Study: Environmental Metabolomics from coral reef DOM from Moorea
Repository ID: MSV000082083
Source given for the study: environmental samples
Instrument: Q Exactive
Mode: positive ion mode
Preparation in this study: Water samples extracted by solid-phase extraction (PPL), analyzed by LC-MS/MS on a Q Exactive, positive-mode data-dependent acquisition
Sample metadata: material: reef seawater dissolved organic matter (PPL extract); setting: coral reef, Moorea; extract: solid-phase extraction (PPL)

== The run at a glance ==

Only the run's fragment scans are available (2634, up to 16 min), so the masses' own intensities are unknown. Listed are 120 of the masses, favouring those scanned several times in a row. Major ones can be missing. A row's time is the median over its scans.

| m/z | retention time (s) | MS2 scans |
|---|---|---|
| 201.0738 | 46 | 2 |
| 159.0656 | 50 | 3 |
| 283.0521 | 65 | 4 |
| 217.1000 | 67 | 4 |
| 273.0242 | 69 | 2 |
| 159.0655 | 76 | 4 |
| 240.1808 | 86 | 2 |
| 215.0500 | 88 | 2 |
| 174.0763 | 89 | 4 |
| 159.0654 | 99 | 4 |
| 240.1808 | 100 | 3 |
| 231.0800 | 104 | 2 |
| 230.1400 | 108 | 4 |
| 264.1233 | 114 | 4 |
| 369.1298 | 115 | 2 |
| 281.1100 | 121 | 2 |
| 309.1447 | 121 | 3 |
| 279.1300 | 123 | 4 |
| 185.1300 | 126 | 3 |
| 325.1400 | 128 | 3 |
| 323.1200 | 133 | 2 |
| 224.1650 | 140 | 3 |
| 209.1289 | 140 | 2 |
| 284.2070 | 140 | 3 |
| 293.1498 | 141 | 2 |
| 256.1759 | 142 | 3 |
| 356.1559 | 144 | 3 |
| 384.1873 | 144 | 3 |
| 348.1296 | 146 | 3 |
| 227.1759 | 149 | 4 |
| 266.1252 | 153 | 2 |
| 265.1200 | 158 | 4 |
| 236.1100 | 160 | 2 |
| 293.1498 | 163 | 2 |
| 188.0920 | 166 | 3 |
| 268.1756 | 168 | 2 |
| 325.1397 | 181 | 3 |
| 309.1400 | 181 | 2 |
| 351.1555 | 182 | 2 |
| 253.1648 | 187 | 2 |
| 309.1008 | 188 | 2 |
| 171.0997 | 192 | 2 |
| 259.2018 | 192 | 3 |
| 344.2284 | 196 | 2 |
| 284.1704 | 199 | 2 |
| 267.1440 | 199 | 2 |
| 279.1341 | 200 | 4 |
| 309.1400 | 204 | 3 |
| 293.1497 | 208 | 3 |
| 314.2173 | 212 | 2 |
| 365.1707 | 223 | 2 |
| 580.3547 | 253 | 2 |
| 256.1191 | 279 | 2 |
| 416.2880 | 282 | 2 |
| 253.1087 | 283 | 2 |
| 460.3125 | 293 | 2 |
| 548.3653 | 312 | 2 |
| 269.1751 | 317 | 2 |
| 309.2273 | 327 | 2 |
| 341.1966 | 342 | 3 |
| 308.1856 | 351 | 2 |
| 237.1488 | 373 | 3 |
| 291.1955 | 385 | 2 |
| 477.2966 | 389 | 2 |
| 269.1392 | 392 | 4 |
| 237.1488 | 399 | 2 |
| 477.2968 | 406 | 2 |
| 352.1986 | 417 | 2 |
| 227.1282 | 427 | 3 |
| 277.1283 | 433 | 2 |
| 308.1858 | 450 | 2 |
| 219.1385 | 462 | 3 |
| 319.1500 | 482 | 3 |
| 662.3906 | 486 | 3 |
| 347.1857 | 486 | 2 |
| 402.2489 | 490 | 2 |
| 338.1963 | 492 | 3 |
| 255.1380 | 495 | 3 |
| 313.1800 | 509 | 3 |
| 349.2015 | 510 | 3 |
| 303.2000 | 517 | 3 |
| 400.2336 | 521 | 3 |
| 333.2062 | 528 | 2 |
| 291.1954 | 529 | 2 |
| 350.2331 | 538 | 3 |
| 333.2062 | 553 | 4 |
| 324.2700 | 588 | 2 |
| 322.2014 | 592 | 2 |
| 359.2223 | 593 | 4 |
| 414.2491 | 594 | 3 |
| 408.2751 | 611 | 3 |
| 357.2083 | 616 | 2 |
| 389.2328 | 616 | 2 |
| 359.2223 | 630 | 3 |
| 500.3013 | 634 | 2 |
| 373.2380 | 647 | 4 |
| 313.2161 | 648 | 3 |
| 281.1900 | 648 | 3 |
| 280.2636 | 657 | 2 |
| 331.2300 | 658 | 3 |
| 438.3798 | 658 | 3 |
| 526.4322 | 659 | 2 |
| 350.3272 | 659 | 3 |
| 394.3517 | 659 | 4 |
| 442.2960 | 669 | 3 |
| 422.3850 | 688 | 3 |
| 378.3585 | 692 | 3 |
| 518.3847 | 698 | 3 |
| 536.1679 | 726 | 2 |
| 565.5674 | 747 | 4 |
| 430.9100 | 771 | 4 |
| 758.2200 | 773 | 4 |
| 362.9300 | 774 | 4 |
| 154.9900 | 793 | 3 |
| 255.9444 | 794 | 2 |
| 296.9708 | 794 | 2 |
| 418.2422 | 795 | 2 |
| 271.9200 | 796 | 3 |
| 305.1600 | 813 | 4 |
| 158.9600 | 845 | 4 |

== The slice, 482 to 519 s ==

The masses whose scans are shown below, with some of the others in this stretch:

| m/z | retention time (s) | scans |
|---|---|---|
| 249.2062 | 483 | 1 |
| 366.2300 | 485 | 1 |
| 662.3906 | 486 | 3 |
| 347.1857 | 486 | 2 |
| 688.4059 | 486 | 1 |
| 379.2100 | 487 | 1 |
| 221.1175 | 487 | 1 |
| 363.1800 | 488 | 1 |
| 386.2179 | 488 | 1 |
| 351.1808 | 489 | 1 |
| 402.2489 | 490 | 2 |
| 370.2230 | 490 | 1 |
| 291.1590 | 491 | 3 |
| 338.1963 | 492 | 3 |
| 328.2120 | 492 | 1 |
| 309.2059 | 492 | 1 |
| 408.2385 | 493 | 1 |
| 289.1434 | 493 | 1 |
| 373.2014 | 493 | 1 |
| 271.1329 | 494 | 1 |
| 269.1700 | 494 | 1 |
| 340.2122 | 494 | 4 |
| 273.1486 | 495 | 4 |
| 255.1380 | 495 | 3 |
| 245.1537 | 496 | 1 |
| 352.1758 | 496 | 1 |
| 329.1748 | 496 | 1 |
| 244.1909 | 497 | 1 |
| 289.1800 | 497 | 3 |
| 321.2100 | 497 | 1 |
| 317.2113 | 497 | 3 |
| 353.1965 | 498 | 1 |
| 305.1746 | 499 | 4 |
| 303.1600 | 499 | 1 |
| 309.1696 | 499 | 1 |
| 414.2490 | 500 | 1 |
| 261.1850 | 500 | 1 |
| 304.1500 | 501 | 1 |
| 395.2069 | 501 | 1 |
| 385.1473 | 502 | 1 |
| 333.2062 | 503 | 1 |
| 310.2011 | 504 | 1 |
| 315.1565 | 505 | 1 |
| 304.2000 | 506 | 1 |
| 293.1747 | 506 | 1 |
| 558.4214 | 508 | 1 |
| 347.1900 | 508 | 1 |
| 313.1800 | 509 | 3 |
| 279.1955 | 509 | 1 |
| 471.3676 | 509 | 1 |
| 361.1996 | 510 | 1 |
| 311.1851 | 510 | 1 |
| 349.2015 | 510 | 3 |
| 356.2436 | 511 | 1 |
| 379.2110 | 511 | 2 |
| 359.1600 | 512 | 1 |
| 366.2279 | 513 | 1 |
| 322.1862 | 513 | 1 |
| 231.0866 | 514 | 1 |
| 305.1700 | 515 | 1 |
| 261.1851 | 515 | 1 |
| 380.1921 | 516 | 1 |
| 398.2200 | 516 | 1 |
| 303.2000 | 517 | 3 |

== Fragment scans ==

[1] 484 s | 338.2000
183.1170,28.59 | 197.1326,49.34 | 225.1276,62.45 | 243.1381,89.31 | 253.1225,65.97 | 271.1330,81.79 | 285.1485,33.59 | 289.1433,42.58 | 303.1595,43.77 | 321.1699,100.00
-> Probably not a sample metabolite as such: calcium adduct ion, CaC17H32NO3+. Confidence 0.54.

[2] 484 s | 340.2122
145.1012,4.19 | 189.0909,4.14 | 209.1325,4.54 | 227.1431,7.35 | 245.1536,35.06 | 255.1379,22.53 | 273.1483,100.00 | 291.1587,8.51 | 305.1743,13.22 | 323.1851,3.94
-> Composition C18H30NO5+; not identified further. Confidence 1.00.
Peaks:
- 305.1743 C18H25O4+ loss of H2O + NH3
- 291.1587 C17H23O4+
- 273.1483 C17H21O3+
- 255.1379 C17H19O2+
- 245.1536 C16H21O2+
- 227.1431 C16H19O+
- 209.1325 C16H17+

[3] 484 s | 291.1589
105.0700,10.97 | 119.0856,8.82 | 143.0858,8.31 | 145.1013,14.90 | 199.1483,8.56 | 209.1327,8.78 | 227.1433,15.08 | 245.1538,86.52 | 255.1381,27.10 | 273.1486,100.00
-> Composition C17H23O4+; not identified further. Confidence 1.00.
Peaks:
- 273.1486 C17H21O3+ loss of H2O
- 255.1381 C17H19O2+ loss of 2 H2O
- 245.1538 C16H21O2+ loss of CH2O2
- 227.1433 C16H19O+ loss of CH2O2 + H2O
- 209.1327 C16H17+
- 199.1483 C15H19+ loss of C2H4O4
- 143.0858 C11H11+
- 119.0856 C9H11+
- 105.0700 C8H9+

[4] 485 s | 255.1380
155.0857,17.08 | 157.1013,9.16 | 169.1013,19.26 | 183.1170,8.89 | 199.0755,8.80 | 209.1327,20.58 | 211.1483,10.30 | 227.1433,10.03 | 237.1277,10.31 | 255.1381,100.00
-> Composition C17H19O2+; not identified further. Confidence 1.00.
Peaks:
- 255.1381 C17H19O2+ (precursor)
- 237.1277 C17H17O+ loss of H2O
- 227.1433 C16H19O+ loss of CO
- 211.1483 C16H19+ loss of CO2
- 209.1327 C16H17+ loss of CH2O2
- 199.0755 C13H11O2+ loss of C4H8
- 183.1170 C14H15+ loss of C3H4O2
- 169.1013 C13H13+ loss of C4H6O2
- 157.1013 C12H13+ loss of C5H6O2
- 155.0857 C12H11+

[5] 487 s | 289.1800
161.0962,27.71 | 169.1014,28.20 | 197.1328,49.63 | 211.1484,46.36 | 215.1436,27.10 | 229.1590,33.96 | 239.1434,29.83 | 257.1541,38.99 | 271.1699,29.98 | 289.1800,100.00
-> Composition C18H25O3+; not identified further. Confidence 1.00.
Peaks:
- 289.1800 C18H25O3+ (precursor)
- 271.1699 C18H23O2+ loss of H2O
- 257.1541 C17H21O2+ loss of CH4O
- 239.1434 C17H19O+
- 229.1590 C16H21O+ loss of C2H4O2
- 215.1436 C15H19O+ loss of C3H6O2
- 211.1484 C16H19+ loss of C2H6O3
- 197.1328 C15H17+ loss of C3H8O3
- 169.1014 C13H13+
- 161.0962 C11H13O+

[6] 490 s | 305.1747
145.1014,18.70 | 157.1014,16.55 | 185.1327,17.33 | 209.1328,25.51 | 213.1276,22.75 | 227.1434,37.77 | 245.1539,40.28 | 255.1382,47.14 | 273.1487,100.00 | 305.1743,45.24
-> Composition C18H25O4+; not identified further. Confidence 1.00.
Peaks:
- 305.1743 C18H25O4+ (precursor)
- 273.1487 C17H21O3+ loss of CH4O
- 255.1382 C17H19O2+
- 245.1539 C16H21O2+ loss of C2H4O2
- 227.1434 C16H19O+ loss of C2H6O3
- 213.1276 C15H17O+ loss of C3H8O3
- 209.1328 C16H17+
- 185.1327 C14H17+
- 157.1014 C12H13+

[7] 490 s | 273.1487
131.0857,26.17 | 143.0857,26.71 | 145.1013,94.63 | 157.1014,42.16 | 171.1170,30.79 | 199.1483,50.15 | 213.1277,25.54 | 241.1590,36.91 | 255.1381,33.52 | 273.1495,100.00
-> Composition C17H21O3+; not identified further. Confidence 0.99.
Peaks:
- 273.1495 C17H21O3+ (precursor)
- 255.1381 C17H19O2+ loss of H2O
- 213.1277 C15H17O+ loss of C2H4O2
- 199.1483 C15H19+ loss of C2H2O3
- 171.1170 C13H15+
- 157.1014 C12H13+
- 143.0857 C11H11+

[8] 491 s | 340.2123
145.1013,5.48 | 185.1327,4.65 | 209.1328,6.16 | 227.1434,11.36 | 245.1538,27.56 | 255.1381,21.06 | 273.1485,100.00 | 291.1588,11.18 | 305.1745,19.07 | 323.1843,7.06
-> Composition C18H30NO5+; not identified further. Confidence 1.00.
Peaks:
- 305.1745 C18H25O4+ loss of H2O + NH3
- 291.1588 C17H23O4+
- 273.1485 C17H21O3+
- 255.1381 C17H19O2+
- 245.1538 C16H21O2+
- 227.1434 C16H19O+
- 209.1328 C16H17+
- 185.1327 C14H17+

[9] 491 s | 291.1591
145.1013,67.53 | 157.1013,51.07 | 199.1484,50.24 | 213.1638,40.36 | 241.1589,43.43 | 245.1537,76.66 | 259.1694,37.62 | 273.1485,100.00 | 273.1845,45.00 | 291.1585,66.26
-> Composition C17H23O4+; not identified further. Confidence 1.00.
Peaks:
- 291.1585 C17H23O4+ (precursor)
- 273.1485 C17H21O3+ loss of H2O
- 245.1537 C16H21O2+ loss of CH2O2
- 213.1638 C16H21+ loss of CH2O4
- 199.1484 C15H19+ loss of C2H4O4
- 157.1013 C12H13+

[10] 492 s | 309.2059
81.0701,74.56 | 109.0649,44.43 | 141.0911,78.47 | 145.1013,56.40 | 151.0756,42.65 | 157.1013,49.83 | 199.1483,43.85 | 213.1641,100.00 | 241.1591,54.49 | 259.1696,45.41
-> Composition C18H29O4+; not identified further. Confidence 0.97.
Peaks:
- 259.1696 C17H23O2+
- 241.1591 C17H21O+
- 213.1641 C16H21+
- 199.1483 C15H19+
- 157.1013 C12H13+
- 151.0756 C9H11O2+
- 141.0911 C8H13O2+
- 109.0649 C7H9O+
- 81.0701 C6H9+

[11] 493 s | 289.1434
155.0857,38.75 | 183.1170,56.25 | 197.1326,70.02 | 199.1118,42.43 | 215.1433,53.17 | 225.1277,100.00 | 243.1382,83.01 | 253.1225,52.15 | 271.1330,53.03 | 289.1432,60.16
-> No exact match. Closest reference: Aldosterone, CC12CCC(=O)C=C1CCC1C2C(O)CC2(C=O)C(C(=O)CO)CCC12 ([M+H-H2O]+ 343.1904), shifted by -54.0470 (-C4H6). (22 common, 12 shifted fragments) Ion formula C17H21O4+. Treat the relationship as a lead only.
Peaks:
- 289.1432 C17H21O4+ (precursor)
- 271.1330 C17H19O3+ loss of H2O
- 253.1225 C17H17O2+ loss of 2 H2O
- 243.1382 C16H19O2+ loss of CH2O2
- 225.1277 C16H17O+ loss of CH2O2 + H2O
- 199.1118 C14H15O+ loss of C3H6O3
- 197.1326 C15H17+ loss of C2H4O4
- 183.1170 C14H15+
- 155.0857 C12H11+

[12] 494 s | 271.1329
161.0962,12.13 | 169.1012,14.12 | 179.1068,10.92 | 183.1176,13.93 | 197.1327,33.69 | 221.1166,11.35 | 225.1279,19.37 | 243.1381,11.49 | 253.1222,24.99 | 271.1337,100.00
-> Composition C17H19O3+; not identified further. Confidence 1.00.
Peaks:
- 271.1337 C17H19O3+ (precursor)
- 253.1222 C17H17O2+ loss of H2O
- 243.1381 C16H19O2+ loss of CO
- 225.1279 C16H17O+ loss of CH2O2
- 221.1166 C13H17O3+ loss of C4H2
- 197.1327 C15H17+ loss of C2H2O3
- 183.1176 C14H15+ loss of C3H4O3
- 179.1068 C11H15O2+ loss of C6H4O
- 169.1012 C13H13+
- 161.0962 C11H13O+

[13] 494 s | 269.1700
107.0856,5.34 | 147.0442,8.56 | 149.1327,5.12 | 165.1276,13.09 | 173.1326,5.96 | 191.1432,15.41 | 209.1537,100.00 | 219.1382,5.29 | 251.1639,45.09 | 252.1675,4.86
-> Small ions: 165.1276 C11H17O+, 149.1327 C11H17+, 107.0856 C8H11+.

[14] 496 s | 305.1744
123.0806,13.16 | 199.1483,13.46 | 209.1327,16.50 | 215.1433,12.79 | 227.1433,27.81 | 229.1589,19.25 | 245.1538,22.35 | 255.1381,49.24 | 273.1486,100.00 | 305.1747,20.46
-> Composition C18H25O4+; not identified further. Confidence 1.00.
Peaks:
- 305.1747 C18H25O4+ (precursor)
- 273.1486 C17H21O3+ loss of CH4O
- 255.1381 C17H19O2+
- 245.1538 C16H21O2+ loss of C2H4O2
- 229.1589 C16H21O+ loss of C2H4O3
- 227.1433 C16H19O+ loss of C2H6O3
- 215.1433 C15H19O+ loss of C3H6O3
- 209.1327 C16H17+
- 199.1483 C15H19+
- 123.0806 C8H11O+

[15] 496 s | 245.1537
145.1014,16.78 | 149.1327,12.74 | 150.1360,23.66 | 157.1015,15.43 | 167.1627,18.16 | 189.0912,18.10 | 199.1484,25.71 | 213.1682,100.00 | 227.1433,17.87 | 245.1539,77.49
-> Ion formula probably C16H21O2+. Confidence 0.84.
Peaks:
- 245.1539 C16H21O2+ (precursor)
- 227.1433 C16H19O+ loss of H2O
- 199.1484 C15H19+ loss of CH2O2
- 189.0912 C12H13O2+ loss of C4H8
- 157.1015 C12H13+ loss of C4H8O2
- 149.1327 C11H17+ loss of C5H4O2

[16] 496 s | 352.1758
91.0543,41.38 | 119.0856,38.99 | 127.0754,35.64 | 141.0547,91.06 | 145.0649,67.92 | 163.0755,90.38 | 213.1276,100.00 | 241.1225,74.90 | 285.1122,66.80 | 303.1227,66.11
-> Likely formula C18H22O6 ([M+NH4]+, ion C18H26NO6+). Confidence 0.99.
Peaks:
- 303.1227 C17H19O5+
- 285.1122 C17H17O4+
- 241.1225 C16H17O2+
- 213.1276 C15H17O+
- 163.0755 C10H11O2+
- 145.0649 C10H9O+
- 141.0547 C7H9O3+
- 127.0754 C7H11O2+
- 119.0856 C9H11+
- 91.0543 C7H7+

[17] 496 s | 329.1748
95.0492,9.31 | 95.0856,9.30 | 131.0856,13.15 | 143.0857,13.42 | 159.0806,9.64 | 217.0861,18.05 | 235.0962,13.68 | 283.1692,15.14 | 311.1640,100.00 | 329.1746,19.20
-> Composition C20H25O4+; not identified further. Confidence 1.00.
Peaks:
- 329.1746 C20H25O4+ (precursor)
- 311.1640 C20H23O3+ loss of H2O
- 283.1692 C19H23O2+ loss of CH2O2
- 235.0962 C13H15O4+ loss of C7H10
- 217.0861 C13H13O3+
- 159.0806 C11H11O+
- 143.0857 C11H11+
- 95.0856 C7H11+
- 95.0492 C6H7O+

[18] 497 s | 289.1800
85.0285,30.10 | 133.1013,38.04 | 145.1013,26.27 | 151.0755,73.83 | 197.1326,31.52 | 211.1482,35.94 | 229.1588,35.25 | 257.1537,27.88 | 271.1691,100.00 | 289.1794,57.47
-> Composition C18H25O3+; not identified further. Confidence 1.00.
Peaks:
- 289.1794 C18H25O3+ (precursor)
- 271.1691 C18H23O2+ loss of H2O
- 257.1537 C17H21O2+ loss of CH4O
- 229.1588 C16H21O+ loss of C2H4O2
- 211.1482 C16H19+ loss of C2H6O3
- 197.1326 C15H17+ loss of C3H8O3
- 151.0755 C9H11O2+
- 133.1013 C10H13+
- 85.0285 C4H5O2+

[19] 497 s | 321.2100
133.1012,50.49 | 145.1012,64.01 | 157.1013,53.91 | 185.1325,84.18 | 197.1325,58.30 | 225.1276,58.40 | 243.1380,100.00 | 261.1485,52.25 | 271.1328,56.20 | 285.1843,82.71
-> Small ions: 157.1013 C12H13+, 133.1012 C10H13+.

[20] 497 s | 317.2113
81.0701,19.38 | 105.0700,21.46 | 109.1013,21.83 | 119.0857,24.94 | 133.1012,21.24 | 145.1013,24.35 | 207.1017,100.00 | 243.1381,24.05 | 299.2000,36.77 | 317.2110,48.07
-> Composition C20H29O3+; not identified further. Confidence 1.00.
Peaks:
- 317.2110 C20H29O3+ (precursor)
- 299.2000 C20H27O2+ loss of H2O
- 243.1381 C16H19O2+ loss of C4H10O
- 207.1017 C12H15O3+
- 133.1012 C10H13+
- 119.0857 C9H11+
- 109.1013 C8H13+
- 105.0700 C8H9+
- 81.0701 C6H9+

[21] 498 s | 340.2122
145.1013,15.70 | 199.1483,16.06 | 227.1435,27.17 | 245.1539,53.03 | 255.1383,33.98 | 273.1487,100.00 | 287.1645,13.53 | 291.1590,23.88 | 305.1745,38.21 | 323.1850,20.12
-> Composition C18H30NO5+; not identified further. Confidence 1.00.
Peaks:
- 323.1850 C18H27O5+ loss of NH3
- 305.1745 C18H25O4+ loss of H2O + NH3
- 291.1590 C17H23O4+
- 287.1645 C18H23O3+ loss of 2 H2O + NH3
- 273.1487 C17H21O3+
- 255.1383 C17H19O2+
- 245.1539 C16H21O2+
- 227.1435 C16H19O+
- 199.1483 C15H19+

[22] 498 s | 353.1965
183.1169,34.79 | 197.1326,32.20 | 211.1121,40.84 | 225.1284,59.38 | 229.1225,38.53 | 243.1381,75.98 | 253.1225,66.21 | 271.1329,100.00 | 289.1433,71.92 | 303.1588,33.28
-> Likely formula C19H28O6 ([M+H]+, ion C19H29O6+). Confidence 0.98.
Peaks:
- 303.1588 C18H23O4+
- 289.1433 C17H21O4+
- 271.1329 C17H19O3+
- 253.1225 C17H17O2+
- 243.1381 C16H19O2+
- 225.1284 C16H17O+
- 183.1169 C14H15+

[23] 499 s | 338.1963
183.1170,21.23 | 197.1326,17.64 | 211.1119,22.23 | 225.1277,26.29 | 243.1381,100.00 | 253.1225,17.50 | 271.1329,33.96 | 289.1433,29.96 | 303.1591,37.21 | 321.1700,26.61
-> Likely formula C18H24O5 ([M+NH4]+, ion C18H28NO5+). Confidence 0.98.
Peaks:
- 321.1700 C18H25O5+ loss of NH3
- 303.1591 C18H23O4+ loss of H2O + NH3
- 289.1433 C17H21O4+
- 271.1329 C17H19O3+
- 253.1225 C17H17O2+
- 243.1381 C16H19O2+
- 225.1277 C16H17O+
- 211.1119 C15H15O+
- 197.1326 C15H17+
- 183.1170 C14H15+

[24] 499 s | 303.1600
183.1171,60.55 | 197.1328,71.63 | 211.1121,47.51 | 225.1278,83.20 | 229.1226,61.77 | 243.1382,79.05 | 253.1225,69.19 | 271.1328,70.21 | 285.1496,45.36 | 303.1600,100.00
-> Composition C18H23O4+; not identified further. Confidence 0.97.
Peaks:
- 303.1600 C18H23O4+ (precursor)
- 285.1496 C18H21O3+ loss of H2O
- 271.1328 C17H19O3+ loss of CH4O
- 253.1225 C17H17O2+
- 243.1382 C16H19O2+ loss of C2H4O2
- 229.1226 C15H17O2+ loss of C3H6O2
- 225.1278 C16H17O+ loss of C2H6O3
- 211.1121 C15H15O+ loss of C3H8O3
- 197.1328 C15H17+
- 183.1171 C14H15+

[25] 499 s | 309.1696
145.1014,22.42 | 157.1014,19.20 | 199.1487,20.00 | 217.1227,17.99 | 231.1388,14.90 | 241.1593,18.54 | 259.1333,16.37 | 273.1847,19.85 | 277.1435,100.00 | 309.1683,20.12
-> Ion formula probably C17H25O5+. Confidence 0.88.
Structure candidates for C17H24O5 [M+H]+, most likely first:
- COC(=O)C1CC2C(=O)C(C)(C)CC23C(CC(=O)O)CCC13, p=0.06
- COC(=O)CCC12C(=O)CC(C)CC1CC1OC(=O)CCC12, p=0.05
- CCC1CC2(CC)OC(=CC(=O)OC)C3(CC)OC(=O)C1C23, p=0.03
- something else, p=0.86
Peaks:
- 309.1683 C17H25O5+ (precursor)
- 277.1435 C16H21O4+ loss of CH4O
- 259.1333 C16H19O3+
- 231.1388 C15H19O2+ loss of C2H6O3
- 217.1227 C14H17O2+ loss of C3H8O3
- 199.1487 C15H19+
- 157.1014 C12H13+

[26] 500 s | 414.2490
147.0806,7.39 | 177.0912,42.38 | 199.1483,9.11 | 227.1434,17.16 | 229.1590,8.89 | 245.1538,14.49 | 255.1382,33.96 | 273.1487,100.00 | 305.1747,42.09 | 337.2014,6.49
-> Likely formula C21H32O7 ([M+NH4]+, ion C21H36NO7+). Much of the strong signal is not assigned to this ion.

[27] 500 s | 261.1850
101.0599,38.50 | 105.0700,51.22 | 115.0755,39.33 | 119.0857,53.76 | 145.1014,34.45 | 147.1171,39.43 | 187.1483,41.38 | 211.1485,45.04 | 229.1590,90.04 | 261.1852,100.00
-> Composition C17H25O2+; not identified further. Confidence 1.00.
Peaks:
- 261.1852 C17H25O2+ (precursor)
- 229.1590 C16H21O+ loss of CH4O
- 211.1485 C16H19+
- 187.1483 C14H19+ loss of C3H6O2
- 147.1171 C11H15+
- 119.0857 C9H11+
- 115.0755 C6H11O2+
- 105.0700 C8H9+
- 101.0599 C5H9O2+

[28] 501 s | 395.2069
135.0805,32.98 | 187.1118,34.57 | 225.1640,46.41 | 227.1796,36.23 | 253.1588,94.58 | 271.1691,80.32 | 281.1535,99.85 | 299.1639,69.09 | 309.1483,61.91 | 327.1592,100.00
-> Likely formula C21H30O7 ([M+H]+, ion C21H31O7+). Confidence 0.98.
Peaks:
- 327.1592 C20H23O4+
- 309.1483 C20H21O3+
- 299.1639 C19H23O3+
- 281.1535 C19H21O2+
- 271.1691 C18H23O2+
- 253.1588 C18H21O+
- 227.1796 C17H23+
- 225.1640 C17H21+
- 187.1118 C13H15O+
- 135.0805 C9H11O+

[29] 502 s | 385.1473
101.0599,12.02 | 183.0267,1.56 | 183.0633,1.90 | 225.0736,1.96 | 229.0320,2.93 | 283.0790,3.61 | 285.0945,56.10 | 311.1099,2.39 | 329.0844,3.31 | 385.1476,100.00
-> Likely formula C16H26O9 ([M+Na]+, ion C16H26NaO9+). Confidence 0.91. Likely class: Carboxylic acids and derivatives.
Peaks:
- 385.1476 C16H26NaO9+ (precursor)
- 329.0844 C12H18NaO9+ loss of C4H8
- 311.1099 C13H20NaO7+ loss of C3H6O2
- 285.0945 C11H18NaO7+
- 283.0790 C11H16NaO7+
- 229.0320 C7H10NaO7+
- 101.0599 C5H9O2+

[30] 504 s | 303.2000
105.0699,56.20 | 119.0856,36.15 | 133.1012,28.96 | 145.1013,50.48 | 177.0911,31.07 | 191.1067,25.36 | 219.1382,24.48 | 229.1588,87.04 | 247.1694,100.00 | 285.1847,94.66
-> Probably not a sample metabolite as such: calcium adduct ion, CaC18H31O+. Confidence 0.53.

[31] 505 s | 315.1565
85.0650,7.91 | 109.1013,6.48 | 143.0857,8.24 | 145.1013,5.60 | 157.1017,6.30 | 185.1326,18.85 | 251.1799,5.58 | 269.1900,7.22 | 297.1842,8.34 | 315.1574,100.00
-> Composition C17H24NaO4+; not identified further. Another ion of the same compound would help confirm this. Confidence 0.93.
Peaks:
- 315.1574 C17H24NaO4+ (precursor)
- 185.1326 C14H17+
- 157.1017 C12H13+
- 143.0857 C11H11+
- 109.1013 C8H13+
- 85.0650 C5H9O+

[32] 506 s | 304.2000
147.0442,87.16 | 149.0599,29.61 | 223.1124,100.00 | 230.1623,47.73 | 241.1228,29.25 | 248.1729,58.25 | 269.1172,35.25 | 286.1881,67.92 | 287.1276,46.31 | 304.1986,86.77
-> No confident match or formula.

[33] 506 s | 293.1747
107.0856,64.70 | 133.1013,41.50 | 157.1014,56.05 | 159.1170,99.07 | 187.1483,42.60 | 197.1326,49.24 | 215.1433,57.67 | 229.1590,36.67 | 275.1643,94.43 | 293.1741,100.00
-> Composition C17H25O4+; not identified further. Confidence 1.00.
Peaks:
- 293.1741 C17H25O4+ (precursor)
- 275.1643 C17H23O3+ loss of H2O
- 229.1590 C16H21O+ loss of CH2O2 + H2O
- 215.1433 C15H19O+ loss of C2H6O3
- 197.1326 C15H17+
- 187.1483 C14H19+
- 159.1170 C12H15+
- 157.1014 C12H13+
- 133.1013 C10H13+
- 107.0856 C8H11+

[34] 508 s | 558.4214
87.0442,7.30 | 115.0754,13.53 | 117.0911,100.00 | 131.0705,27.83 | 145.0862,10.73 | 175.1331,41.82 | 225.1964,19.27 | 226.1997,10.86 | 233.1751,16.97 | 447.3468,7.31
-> Tentatively PPG (9), CC(O)COC(C)COC(C)COC(C)COC(C)COC(C)COC(C)COC(C)COC(C)CO (C27H56O10, [M+NH4]+). Confidence 0.64. Likely class: Organooxygen compounds.
Structure candidates for C27H56O10 [M+NH4]+, most likely first:
- PPG (9), CC(O)COC(C)COC(C)COC(C)COC(C)COC(C)COC(C)COC(C)COC(C)CO, p=0.64
- something else, p=0.36
Peaks:
- 233.1751 C12H25O4+
- 175.1331 C9H19O3+
- 131.0705 C6H11O3+
- 117.0911 C6H13O2+
- 115.0754 C6H11O2+
- 87.0442 C4H7O2+

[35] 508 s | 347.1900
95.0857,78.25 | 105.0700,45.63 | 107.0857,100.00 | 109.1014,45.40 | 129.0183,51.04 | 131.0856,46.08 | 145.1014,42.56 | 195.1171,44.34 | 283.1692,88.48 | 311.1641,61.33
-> Small ions: 129.0183 C5H5O4+, 109.1014 C8H13+, 107.0857 C8H11+, 105.0700 C8H9+, 95.0857 C7H11+.

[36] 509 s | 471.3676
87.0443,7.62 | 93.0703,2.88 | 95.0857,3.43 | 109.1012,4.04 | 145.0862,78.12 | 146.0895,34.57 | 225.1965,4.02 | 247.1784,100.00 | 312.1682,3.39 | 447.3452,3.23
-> Ion formula probably C26H48N4NaO2+. Confidence 0.72.
Peaks:
- 247.1784 C13H24N2NaO+
- 225.1965 C13H25N2O+
- 109.1012 C8H13+
- 87.0443 C4H7O2+

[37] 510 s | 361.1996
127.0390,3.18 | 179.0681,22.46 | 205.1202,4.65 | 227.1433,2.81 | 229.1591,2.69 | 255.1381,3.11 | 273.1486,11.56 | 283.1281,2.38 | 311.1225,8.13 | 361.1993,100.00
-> Small ions: 127.0390 C6H7O3+.

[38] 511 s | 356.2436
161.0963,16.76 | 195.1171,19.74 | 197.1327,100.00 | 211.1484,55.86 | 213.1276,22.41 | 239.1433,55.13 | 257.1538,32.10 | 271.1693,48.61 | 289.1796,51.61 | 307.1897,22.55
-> Likely formula C19H30O5 ([M+NH4]+, ion C19H34NO5+). Confidence 0.94.
Peaks:
- 307.1897 C18H27O4+
- 289.1796 C18H25O3+
- 271.1693 C18H23O2+
- 257.1538 C17H21O2+
- 239.1433 C17H19O+
- 211.1484 C16H19+
- 195.1171 C15H15+
- 161.0963 C11H13O+

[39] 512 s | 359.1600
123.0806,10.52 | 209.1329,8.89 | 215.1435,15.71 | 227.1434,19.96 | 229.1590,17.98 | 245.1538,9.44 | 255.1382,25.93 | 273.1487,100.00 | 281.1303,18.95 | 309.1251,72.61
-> Small ions: 123.0806 C8H11O+.

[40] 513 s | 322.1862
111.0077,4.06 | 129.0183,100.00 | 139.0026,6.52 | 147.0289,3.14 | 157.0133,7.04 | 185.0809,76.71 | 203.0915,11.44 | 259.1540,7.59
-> Tentatively 1,3-Dibutyl citrate, CCCCOC(=O)CC(O)(CC(=O)OCCCC)C(=O)O or a related isomer (C14H24O7, [M+NH4]+). Confidence 0.51. Likely class: Carboxylic acids and derivatives.
Structure candidates for C14H24O7 [M+NH4]+, most likely first:
- 1,3-Dibutyl citrate, CCCCOC(=O)CC(O)(CC(=O)OCCCC)C(=O)O, p=0.28
- 5-butoxy-3-butoxycarbonyl-3-hydroxy-5-oxopentanoic acid, CCCCOC(=O)CC(O)(CC(=O)O)C(=O)OCCCC, p=0.09
- something else, p=0.63
Peaks:
- 259.1540 C13H23O5+ loss of CH5NO2
- 203.0915 C9H15O5+
- 157.0133 C6H5O5+
- 129.0183 C5H5O4+
- 111.0077 C5H3O3+

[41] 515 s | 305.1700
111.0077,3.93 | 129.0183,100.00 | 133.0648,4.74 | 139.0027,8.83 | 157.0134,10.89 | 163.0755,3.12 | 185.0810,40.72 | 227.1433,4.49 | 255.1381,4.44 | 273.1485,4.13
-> Small ions: 129.0183 C5H5O4+.

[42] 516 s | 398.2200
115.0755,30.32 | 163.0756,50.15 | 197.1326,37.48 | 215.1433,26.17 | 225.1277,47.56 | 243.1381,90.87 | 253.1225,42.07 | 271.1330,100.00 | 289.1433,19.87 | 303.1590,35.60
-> Probably not a sample metabolite as such: calcium adduct ion, CaC16H38O8+. Confidence 0.59.

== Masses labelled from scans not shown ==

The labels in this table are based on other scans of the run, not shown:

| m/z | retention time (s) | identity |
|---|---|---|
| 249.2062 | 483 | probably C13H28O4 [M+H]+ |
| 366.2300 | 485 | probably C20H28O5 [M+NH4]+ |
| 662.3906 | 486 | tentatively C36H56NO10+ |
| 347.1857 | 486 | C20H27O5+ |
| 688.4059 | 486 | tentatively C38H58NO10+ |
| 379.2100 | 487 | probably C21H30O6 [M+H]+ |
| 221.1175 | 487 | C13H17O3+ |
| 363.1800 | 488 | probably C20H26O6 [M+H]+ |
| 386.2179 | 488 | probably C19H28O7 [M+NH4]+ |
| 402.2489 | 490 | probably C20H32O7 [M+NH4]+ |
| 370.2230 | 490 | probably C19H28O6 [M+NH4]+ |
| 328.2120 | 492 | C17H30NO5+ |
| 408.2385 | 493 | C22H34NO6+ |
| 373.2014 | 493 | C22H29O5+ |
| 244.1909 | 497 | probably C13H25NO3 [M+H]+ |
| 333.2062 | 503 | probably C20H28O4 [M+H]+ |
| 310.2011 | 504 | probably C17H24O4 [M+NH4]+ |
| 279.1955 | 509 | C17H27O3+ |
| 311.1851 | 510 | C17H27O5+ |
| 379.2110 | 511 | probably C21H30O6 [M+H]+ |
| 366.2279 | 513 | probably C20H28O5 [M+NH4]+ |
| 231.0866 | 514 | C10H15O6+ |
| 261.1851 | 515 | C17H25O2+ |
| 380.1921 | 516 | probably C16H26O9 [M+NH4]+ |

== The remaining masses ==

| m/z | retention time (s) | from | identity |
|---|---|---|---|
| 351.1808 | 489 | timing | probably [M+H-H2O]+ of the molecule that gives 386.2179 (C19H28O7) |
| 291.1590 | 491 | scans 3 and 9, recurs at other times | C17H23O4+ (perhaps background, or a peak's tail) |
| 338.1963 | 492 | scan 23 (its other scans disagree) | probably C18H24O5 [M+NH4]+ |
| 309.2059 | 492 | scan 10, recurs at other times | C18H29O4+ (perhaps background, or a peak's tail) |
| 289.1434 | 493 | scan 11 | C17H21O4+ |
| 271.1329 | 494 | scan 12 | C17H19O3+ |
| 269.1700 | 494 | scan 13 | unknown |
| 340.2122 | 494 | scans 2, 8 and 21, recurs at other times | C18H30NO5+ (perhaps background, or a peak's tail) |
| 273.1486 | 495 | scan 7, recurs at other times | C17H21O3+ (perhaps background, or a peak's tail) |
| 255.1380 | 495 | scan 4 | C17H19O2+ |
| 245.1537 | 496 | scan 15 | tentatively C16H21O2+ |
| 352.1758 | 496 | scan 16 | probably C18H22O6 [M+NH4]+ |
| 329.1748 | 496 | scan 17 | C20H25O4+ |
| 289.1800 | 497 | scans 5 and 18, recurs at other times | C18H25O3+ (perhaps background, or a peak's tail) |
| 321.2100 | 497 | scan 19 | unknown |
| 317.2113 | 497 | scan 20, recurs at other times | C20H29O3+ (perhaps background, or a peak's tail) |
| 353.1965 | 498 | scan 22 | probably C19H28O6 [M+H]+ |
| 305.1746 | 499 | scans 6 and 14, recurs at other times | C18H25O4+ (perhaps background, or a peak's tail) |
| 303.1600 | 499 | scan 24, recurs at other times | C18H23O4+ (perhaps background, or a peak's tail) |
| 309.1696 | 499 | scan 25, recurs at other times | tentatively C17H25O5+ (perhaps background, or a peak's tail) |
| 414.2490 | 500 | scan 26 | probably C21H32O7 [M+NH4]+ (the spectrum may be mixed) |
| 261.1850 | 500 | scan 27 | C17H25O2+ |
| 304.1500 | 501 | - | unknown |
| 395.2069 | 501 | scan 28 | probably C21H30O7 [M+H]+ |
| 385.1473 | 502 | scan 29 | probably C16H26O9 [M+Na]+ |
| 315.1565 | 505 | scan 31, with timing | probably [M+Na]+ of the molecule that gives 310.2011 (C17H24O4) |
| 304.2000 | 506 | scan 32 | unknown |
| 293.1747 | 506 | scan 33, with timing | probably [M+H]+ of the molecule that gives 310.2011 (C17H24O4) |
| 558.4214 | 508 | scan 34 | tentatively PPG (9), C27H56O10 [M+NH4]+, usually a lab contaminant |
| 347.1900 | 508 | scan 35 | unknown |
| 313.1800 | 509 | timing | probably [M+H-2H2O]+ of the molecule that gives 366.2279 (C20H28O5) |
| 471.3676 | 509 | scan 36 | tentatively C26H48N4NaO2+ |
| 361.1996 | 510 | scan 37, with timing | probably [M+Na]+ of the molecule that gives 356.2436 (C19H30O5) |
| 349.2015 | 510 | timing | probably [M+H]+ of the molecule that gives 366.2279 (C20H28O5) |
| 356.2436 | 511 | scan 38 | probably C19H30O5 [M+NH4]+ |
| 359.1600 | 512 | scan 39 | unknown |
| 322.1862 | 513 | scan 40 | tentatively 1,3-Dibutyl citrate or an isomer, C14H24O7 [M+NH4]+, usually a lab contaminant |
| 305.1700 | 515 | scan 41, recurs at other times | unknown (perhaps background, or a peak's tail) |
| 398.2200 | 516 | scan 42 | probably a calcium adduct ion |
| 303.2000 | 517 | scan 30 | probably a calcium adduct ion |

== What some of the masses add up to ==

- At 488 s, 2 masses probably come from one molecule, C19H28O7: 386.2179 [M+NH4]+ and 351.1808 [M+H-H2O]+.
- At 504 s, 3 masses probably come from one molecule, C17H24O4: 310.2011 [M+NH4]+, 293.1747 [M+H]+ and 315.1565 [M+Na]+.
- At 511 s, 2 masses probably come from one molecule, C19H30O5: 356.2436 [M+NH4]+ and 361.1996 [M+Na]+.
- At 513 s, 3 masses probably come from one molecule, C20H28O5: 366.2279 [M+NH4]+, 349.2015 [M+H]+ and 313.1800 [M+H-2H2O]+.